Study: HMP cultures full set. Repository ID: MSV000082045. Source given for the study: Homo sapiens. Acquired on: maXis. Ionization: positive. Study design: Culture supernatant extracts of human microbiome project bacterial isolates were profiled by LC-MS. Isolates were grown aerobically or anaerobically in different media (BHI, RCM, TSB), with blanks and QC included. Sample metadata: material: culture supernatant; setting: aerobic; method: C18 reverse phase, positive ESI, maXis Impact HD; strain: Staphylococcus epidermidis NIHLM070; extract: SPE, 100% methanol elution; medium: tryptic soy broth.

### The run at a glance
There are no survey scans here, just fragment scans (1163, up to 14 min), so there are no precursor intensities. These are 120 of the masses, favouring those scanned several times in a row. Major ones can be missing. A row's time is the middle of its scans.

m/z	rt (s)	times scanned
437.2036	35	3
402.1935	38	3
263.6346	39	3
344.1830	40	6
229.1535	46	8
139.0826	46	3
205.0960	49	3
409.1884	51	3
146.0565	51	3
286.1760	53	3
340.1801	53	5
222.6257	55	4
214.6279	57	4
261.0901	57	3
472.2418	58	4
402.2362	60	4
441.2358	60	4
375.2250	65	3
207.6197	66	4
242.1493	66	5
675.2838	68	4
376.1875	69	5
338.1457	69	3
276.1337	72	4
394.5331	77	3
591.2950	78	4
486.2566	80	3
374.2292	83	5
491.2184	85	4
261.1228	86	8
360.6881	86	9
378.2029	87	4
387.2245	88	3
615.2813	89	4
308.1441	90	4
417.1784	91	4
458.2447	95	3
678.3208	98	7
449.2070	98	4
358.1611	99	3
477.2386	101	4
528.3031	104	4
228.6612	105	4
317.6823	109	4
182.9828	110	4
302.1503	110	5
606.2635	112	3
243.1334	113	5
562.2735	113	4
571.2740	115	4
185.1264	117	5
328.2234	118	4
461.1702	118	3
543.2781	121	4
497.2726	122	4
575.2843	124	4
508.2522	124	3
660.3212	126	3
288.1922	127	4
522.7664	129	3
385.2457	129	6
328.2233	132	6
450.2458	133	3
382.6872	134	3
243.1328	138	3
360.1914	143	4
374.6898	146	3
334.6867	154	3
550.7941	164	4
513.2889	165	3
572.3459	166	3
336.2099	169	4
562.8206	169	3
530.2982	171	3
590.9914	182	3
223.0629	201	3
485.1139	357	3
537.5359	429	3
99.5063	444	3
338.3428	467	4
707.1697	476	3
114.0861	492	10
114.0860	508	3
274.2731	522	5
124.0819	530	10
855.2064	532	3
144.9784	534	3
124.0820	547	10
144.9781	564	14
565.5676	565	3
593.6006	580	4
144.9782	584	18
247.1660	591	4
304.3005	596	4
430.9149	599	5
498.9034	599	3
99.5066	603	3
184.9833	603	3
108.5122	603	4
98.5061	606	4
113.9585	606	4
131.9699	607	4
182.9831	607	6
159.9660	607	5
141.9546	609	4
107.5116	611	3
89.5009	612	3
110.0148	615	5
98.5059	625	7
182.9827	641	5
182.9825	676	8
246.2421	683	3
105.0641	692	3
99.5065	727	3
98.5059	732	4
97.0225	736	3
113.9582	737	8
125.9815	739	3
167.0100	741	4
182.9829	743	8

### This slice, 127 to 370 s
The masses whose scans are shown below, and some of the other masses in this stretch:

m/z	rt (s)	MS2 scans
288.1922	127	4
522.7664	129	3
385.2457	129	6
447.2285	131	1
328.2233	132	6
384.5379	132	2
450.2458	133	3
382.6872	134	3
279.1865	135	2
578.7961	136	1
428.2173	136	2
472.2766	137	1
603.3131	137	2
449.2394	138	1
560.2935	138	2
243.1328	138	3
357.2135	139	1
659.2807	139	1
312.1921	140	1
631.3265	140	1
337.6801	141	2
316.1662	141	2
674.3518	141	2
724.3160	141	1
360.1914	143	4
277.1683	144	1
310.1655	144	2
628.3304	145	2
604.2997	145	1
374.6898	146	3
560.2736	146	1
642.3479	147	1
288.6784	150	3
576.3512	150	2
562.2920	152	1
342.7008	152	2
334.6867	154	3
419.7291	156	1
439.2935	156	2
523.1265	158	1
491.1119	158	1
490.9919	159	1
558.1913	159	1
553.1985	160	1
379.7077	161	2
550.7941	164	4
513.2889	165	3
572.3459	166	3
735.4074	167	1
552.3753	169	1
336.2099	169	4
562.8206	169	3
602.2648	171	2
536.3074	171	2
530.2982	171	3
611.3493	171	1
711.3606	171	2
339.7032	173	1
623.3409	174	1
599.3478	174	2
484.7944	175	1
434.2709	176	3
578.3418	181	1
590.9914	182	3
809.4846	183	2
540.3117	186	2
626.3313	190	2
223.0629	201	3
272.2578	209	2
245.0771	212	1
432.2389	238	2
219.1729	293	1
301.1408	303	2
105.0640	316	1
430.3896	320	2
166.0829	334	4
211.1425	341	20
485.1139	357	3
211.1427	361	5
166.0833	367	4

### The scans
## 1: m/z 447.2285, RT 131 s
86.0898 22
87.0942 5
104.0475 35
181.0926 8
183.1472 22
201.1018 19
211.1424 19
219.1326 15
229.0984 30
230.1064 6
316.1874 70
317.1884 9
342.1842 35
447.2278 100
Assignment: Tentative composition C19H35N4O6S+. (p = 0.59).
Fragment ions:
- 447.2278 C19H35N4O6S+ (precursor)
- 342.1842 C16H28N3O3S+ loss of C3H7NO3
- 229.0984 C10H17N2O2S+
- 219.1326 C9H19N2O4+
- 211.1424 C11H19N2O2+
- 201.1018 C12H13N2O+
- 181.0926 C4H13N4O4+

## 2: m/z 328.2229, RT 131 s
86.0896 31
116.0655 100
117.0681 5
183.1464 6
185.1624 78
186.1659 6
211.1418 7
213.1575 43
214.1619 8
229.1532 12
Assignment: Composition C16H30N3O4+; not identified further. A better scan would help confirm this.

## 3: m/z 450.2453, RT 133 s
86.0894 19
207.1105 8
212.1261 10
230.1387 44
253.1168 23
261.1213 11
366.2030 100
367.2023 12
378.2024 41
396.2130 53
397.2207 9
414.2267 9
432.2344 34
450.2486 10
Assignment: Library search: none. Formula: undetermined. Neutral losses: H2O to 432.2344, 3 H2O to 396.2130.

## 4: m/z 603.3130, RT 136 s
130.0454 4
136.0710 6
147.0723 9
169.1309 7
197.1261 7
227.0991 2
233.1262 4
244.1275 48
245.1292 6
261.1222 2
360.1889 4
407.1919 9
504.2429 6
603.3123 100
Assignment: [M+H]+ of C29H42N6O8; probably CC(C)C(N)C(=O)N1CCCC1C(=O)NC(Cc1ccc(O)cc1)C(=O)N1CCCC1C(=O)NC(CCC(N)=O)C(=O)O or a near isomer. (p = 0.77). Likely class: Polypeptides.
Fragment ions:
- 603.3123 C29H43N6O8+ (precursor)
- 504.2429 C24H34N5O7+ loss of C5H9NO
- 407.1919 C19H27N4O6+ loss of C10H16N2O2
- 261.1222 C14H17N2O3+
- 244.1275 C10H18N3O4+
- 197.1261 C8H15N5O+•
- 136.0710 C3H10N3O3+

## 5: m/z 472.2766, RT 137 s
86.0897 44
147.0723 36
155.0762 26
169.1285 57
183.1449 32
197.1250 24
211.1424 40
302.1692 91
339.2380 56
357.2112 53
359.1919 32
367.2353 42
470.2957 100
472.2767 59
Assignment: Ion C21H38N5O7+, likely [M+H]+ of C21H37N5O7; structure open. (p = 0.94). Likely class: Polypeptides.
Fragment ions:
- 472.2767 C21H38N5O7+ (precursor)
- 367.2353 C18H31N4O4+ loss of C3H7NO3
- 359.1919 C15H27N4O6+ loss of C6H11NO
- 357.2112 C16H29N4O5+ loss of C5H9NO2
- 302.1692 C13H24N3O5+ loss of C8H14N2O2
- 211.1424 C11H19N2O2+
- 197.1250 C5H17N4O4+

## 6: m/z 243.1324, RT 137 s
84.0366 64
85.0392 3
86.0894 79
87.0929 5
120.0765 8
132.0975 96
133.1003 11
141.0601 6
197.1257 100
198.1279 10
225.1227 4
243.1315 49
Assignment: Tentative composition C11H19N2O4+. Much of the strong signal is not assigned to this ion.

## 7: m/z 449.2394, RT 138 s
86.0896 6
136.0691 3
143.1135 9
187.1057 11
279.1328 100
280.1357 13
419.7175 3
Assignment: Tentative composition C22H33N4O6+. (p = 0.51).
Fragment ions:
- 279.1328 C14H19N2O4+ loss of C8H14N2O2

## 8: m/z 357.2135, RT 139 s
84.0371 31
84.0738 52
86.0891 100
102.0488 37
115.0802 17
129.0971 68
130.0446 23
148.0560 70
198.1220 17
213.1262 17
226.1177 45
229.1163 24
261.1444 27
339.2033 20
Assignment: Composition C16H29N4O5+; not identified further. A better scan would help confirm this. Much of the strong signal is not assigned to this ion.

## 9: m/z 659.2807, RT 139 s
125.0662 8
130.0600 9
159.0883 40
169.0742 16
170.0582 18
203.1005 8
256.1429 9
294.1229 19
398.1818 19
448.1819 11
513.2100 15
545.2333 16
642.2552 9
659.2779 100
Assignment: Tentatively NC(=O)CCC(NC(=O)C(CC(=O)O)NC(=O)C(Cc1c[nH]c2ccccc12)NC(=O)C1CCCN1C(=O)C(N)CC(N)=O)C(=O)O or a related isomer (C29H38N8O10, [M+H]+). A better scan would help confirm this. (p = 0.56).
Fragment ions:
- 659.2779 C29H39N8O10+ (precursor)
- 294.1229 C17H16N3O2+
- 256.1429 C15H18N3O+
- 169.0742 C11H9N2+
- 130.0600 C4H8N3O2+

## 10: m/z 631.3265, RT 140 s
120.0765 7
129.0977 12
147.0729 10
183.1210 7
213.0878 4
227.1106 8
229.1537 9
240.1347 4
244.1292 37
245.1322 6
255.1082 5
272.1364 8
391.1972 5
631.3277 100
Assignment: Tentative composition C30H44N7O8+. What was isolated is the M+1 isotope of that ion. (p = 0.56)

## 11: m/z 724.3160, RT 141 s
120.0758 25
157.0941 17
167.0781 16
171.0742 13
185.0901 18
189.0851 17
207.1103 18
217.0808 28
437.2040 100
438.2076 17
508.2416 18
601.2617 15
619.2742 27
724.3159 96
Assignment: Ion C31H46N7O13+, likely [M+H]+ of C31H45N7O13; structure open. (p = 0.89). Likely class: Polypeptides.
Ranked candidates for C31H45N7O13 [M+H]+:
- CC(NC(=O)C(CCC(=O)O)NC(=O)C(N)CO)C(=O)N1CCCC1C(=O)NC(CO)C(=O)NC(Cc1ccccc1)C(=O)NC(CO)C(=O)O (in silico) (16%)
- CC(NC(=O)C(CO)NC(=O)C(N)CCC(=O)O)C(=O)N1CCCC1C(=O)NC(CO)C(=O)NC(Cc1ccccc1)C(=O)NC(CO)C(=O)O (in silico) (4%)
- other (80%)
Fragment ions:
- 724.3159 C31H46N7O13+ (precursor)
- 619.2742 C28H39N6O10+ loss of C3H7NO3
- 217.0808 C8H13N2O5+
- 171.0742 C5H9N5O2+•
- 120.0758 C3H10N3O2+

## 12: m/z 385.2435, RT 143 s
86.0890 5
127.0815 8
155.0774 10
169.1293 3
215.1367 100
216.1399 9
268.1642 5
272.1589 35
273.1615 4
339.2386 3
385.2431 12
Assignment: Composition C18H33N4O5+; not identified further. A better scan would help confirm this.

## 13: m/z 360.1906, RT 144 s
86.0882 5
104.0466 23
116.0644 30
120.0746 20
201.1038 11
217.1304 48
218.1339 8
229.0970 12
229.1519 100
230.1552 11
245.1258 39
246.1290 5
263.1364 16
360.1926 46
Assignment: Composition C19H26N3O4+; not identified further. A better scan would help confirm this. Much of the strong signal is not assigned to this ion.

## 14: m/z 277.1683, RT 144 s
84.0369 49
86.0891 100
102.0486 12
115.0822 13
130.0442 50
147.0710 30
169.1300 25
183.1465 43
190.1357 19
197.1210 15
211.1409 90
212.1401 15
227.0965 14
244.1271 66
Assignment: Tentative composition C19H21N2+. A better scan would help confirm this. Much of the strong signal is not assigned to this ion.

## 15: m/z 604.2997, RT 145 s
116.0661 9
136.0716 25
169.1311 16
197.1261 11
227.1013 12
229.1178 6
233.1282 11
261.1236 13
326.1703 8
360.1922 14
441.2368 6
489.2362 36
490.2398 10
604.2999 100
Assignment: [M+H]+ of C29H41N5O9; probably beta-casochemotide-1, CC(C)C(NC(=O)C1CCCN1C(=O)C(N)Cc1ccc(O)cc1)C(=O)NC(CCC(=O)O)C(=O)N1CCCC1C(=O)O or a near isomer. (p = 0.72). Likely class: Polypeptides.
Fragment ions:
- 604.2999 C29H42N5O9+ (precursor)
- 441.2368 C25H33N2O5+ loss of C4H9N3O4
- 326.1703 C15H24N3O5+
- 261.1236 C14H17N2O3+
- 233.1282 C13H17N2O2+
- 229.1178 C10H17N2O4+
- 227.1013 C10H15N2O4+
- 197.1261 C8H15N5O+•
- 136.0716 C3H10N3O3+

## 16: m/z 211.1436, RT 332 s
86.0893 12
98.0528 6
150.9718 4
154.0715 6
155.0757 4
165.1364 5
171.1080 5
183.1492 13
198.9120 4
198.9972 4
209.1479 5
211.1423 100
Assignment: Ion C11H19N2O2+, likely [M+H]+ of C11H18N2O2; structure open.

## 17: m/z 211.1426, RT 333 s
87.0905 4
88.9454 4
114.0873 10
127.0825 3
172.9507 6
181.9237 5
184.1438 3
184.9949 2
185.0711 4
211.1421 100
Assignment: Composition C11H19N2O2+; not identified further. A better scan would help confirm this.

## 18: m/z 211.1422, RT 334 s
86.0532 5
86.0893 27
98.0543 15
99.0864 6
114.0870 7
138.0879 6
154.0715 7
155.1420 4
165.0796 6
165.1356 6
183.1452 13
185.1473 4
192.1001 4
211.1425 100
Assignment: Composition C11H19N2O2+; not identified further. A better scan would help confirm this.

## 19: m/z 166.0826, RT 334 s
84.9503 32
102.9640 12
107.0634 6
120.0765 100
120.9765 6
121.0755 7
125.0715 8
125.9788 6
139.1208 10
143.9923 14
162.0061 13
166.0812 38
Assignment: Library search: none. Formula: undetermined. Neutral losses: CH2O2 to 120.0765. Low-mass fragments fit 121.0755 C7H9N2+.

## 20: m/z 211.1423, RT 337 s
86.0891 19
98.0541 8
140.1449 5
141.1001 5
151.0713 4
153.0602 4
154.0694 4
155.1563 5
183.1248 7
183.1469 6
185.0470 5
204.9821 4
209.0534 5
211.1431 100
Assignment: Tentative composition C11H19N2O2+. A better scan would help confirm this.

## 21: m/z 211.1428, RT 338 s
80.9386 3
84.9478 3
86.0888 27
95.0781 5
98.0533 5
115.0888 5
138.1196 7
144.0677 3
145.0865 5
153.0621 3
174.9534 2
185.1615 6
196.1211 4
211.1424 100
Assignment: Composition C11H19N2O2+; not identified further. A better scan would help confirm this.

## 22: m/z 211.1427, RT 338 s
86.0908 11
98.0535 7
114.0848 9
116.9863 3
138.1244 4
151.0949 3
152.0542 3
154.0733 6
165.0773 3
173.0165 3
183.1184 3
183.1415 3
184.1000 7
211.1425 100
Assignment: Composition C11H19N2O2+; not identified further. A better scan would help confirm this.

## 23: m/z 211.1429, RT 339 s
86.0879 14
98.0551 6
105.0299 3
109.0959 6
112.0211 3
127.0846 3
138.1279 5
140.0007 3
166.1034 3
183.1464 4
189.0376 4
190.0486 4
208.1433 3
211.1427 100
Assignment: Tentative composition C11H19N2O2+. A better scan would help confirm this.

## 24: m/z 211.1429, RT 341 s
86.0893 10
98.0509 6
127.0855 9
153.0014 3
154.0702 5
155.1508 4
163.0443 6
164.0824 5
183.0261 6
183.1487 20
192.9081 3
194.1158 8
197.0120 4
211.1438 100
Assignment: Composition C11H19N2O2+; not identified further. A better scan would help confirm this.

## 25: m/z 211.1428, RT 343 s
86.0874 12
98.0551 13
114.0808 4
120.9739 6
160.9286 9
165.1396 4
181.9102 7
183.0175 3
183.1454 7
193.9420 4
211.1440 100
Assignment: Composition C11H19N2O2+; not identified further. A better scan would help confirm this.

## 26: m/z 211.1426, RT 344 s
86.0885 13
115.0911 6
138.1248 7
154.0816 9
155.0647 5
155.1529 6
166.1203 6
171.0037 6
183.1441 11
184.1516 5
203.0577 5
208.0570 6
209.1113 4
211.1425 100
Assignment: Composition C11H19N2O2+; not identified further. A better scan would help confirm this.

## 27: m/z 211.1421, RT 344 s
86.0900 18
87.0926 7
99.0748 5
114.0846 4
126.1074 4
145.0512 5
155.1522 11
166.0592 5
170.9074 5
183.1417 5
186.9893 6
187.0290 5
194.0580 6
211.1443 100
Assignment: Composition C11H19N2O2+; not identified further. A better scan would help confirm this.

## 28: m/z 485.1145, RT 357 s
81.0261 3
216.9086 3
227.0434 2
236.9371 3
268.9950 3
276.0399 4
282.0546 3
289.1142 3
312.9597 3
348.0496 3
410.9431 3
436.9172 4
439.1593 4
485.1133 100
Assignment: Tentative composition C23H21F3N2NaO3S+. Another ion of the same compound would help confirm this. (p = 0.56)

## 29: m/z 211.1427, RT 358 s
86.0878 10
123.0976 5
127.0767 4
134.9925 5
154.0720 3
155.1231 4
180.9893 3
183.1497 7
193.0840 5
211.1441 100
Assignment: Tentative composition C11H19N2O2+. A better scan would help confirm this.

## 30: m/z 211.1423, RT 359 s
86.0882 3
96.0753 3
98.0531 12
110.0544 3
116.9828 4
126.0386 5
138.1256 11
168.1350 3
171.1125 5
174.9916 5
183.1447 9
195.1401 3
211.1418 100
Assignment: Tentative composition C11H19N2O2+. A better scan would help confirm this.

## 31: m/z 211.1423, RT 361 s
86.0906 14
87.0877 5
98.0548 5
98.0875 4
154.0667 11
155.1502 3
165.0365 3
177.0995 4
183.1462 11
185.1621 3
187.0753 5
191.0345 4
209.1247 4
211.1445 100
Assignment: Composition C11H19N2O2+; not identified further. A better scan would help confirm this.

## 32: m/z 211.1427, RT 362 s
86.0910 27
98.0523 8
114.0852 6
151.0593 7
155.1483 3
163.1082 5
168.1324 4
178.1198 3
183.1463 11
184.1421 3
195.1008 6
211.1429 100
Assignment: Tentative composition C11H19N2O2+. A better scan would help confirm this.

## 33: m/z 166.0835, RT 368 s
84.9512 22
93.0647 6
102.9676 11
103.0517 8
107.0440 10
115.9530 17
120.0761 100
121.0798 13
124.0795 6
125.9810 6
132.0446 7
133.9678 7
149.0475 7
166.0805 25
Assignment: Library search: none. Formula candidates: C4H12N3O4+, score 0.14.

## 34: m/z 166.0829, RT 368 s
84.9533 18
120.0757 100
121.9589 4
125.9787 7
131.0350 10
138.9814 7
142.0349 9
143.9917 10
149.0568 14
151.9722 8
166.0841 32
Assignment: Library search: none. Formula candidates: C4H12N3O4+, score 0.49. Neutral losses: NH3 to 149.0568.

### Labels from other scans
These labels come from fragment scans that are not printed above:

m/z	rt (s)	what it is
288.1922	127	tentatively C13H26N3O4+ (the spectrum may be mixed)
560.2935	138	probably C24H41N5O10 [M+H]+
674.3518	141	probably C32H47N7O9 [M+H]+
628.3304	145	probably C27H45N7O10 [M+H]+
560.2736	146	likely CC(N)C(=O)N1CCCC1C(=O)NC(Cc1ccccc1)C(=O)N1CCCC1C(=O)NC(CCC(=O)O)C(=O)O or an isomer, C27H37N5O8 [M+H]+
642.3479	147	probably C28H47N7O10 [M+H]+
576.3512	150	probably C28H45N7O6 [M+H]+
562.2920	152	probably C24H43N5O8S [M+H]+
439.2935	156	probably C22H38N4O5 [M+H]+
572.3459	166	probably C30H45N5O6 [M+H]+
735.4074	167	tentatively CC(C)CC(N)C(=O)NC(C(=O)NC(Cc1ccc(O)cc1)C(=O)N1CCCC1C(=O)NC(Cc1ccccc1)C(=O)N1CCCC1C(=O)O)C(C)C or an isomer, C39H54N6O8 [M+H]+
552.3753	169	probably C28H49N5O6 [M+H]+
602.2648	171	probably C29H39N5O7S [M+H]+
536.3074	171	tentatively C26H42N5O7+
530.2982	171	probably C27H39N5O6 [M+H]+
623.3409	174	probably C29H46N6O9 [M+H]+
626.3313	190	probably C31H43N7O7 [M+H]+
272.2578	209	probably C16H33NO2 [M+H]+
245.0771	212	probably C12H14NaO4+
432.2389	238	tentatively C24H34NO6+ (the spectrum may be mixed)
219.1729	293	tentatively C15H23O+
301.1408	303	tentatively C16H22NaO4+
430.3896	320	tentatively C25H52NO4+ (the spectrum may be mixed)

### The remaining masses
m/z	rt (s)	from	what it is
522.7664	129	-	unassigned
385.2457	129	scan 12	probably C18H33N4O5+
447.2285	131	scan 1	tentatively C19H35N4O6S+
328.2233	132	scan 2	probably C16H30N3O4+
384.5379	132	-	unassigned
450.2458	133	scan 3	unassigned
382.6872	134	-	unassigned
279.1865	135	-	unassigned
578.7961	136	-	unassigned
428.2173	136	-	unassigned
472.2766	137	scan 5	probably C21H37N5O7 [M+H]+
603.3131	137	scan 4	likely CC(C)C(N)C(=O)N1CCCC1C(=O)NC(Cc1ccc(O)cc1)C(=O)N1CCCC1C(=O)NC(CCC(N)=O)C(=O)O or an isomer, C29H42N6O8 [M+H]+
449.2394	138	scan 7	tentatively C22H33N4O6+
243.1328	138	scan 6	tentatively C11H19N2O4+ (the spectrum may be mixed)
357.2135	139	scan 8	probably C16H29N4O5+ (the spectrum may be mixed)
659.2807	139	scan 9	tentatively NC(=O)CCC(NC(=O)C(CC(=O)O)NC(=O)C(Cc1c[nH]c2ccccc12)NC(=O)C1CCCN1C(=O)C(N)CC(N)=O)C(=O)O or an isomer, C29H38N8O10 [M+H]+
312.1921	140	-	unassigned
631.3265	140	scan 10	perhaps an isotope peak of C30H44N7O8+
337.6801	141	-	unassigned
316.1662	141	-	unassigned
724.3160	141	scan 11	probably C31H45N7O13 [M+H]+
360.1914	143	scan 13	probably C19H26N3O4+ (the spectrum may be mixed)
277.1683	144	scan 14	tentatively C19H21N2+ (the spectrum may be mixed)
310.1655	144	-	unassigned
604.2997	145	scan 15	likely beta-casochemotide-1 or an isomer, C29H41N5O9 [M+H]+
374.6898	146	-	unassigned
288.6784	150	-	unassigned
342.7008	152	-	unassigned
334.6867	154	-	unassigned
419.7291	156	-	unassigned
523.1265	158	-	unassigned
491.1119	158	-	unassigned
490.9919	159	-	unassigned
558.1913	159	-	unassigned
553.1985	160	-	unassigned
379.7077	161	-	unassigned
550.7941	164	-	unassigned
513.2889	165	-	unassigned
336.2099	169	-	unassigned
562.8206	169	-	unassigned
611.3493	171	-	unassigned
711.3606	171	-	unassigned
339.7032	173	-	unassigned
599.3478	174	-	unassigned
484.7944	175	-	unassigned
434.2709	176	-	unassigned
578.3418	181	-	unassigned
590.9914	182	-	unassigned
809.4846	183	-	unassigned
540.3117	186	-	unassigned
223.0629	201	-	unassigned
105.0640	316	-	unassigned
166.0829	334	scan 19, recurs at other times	unassigned (perhaps background, or a peak's tail)
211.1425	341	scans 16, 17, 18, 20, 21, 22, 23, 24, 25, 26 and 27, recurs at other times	probably C11H18N2O2 [M+H]+ (perhaps background, or a peak's tail)
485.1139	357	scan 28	tentatively C23H21F3N2NaO3S+
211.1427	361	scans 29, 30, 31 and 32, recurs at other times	tentatively C11H19N2O2+ (perhaps background, or a peak's tail)
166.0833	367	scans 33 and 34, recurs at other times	unassigned (perhaps background, or a peak's tail)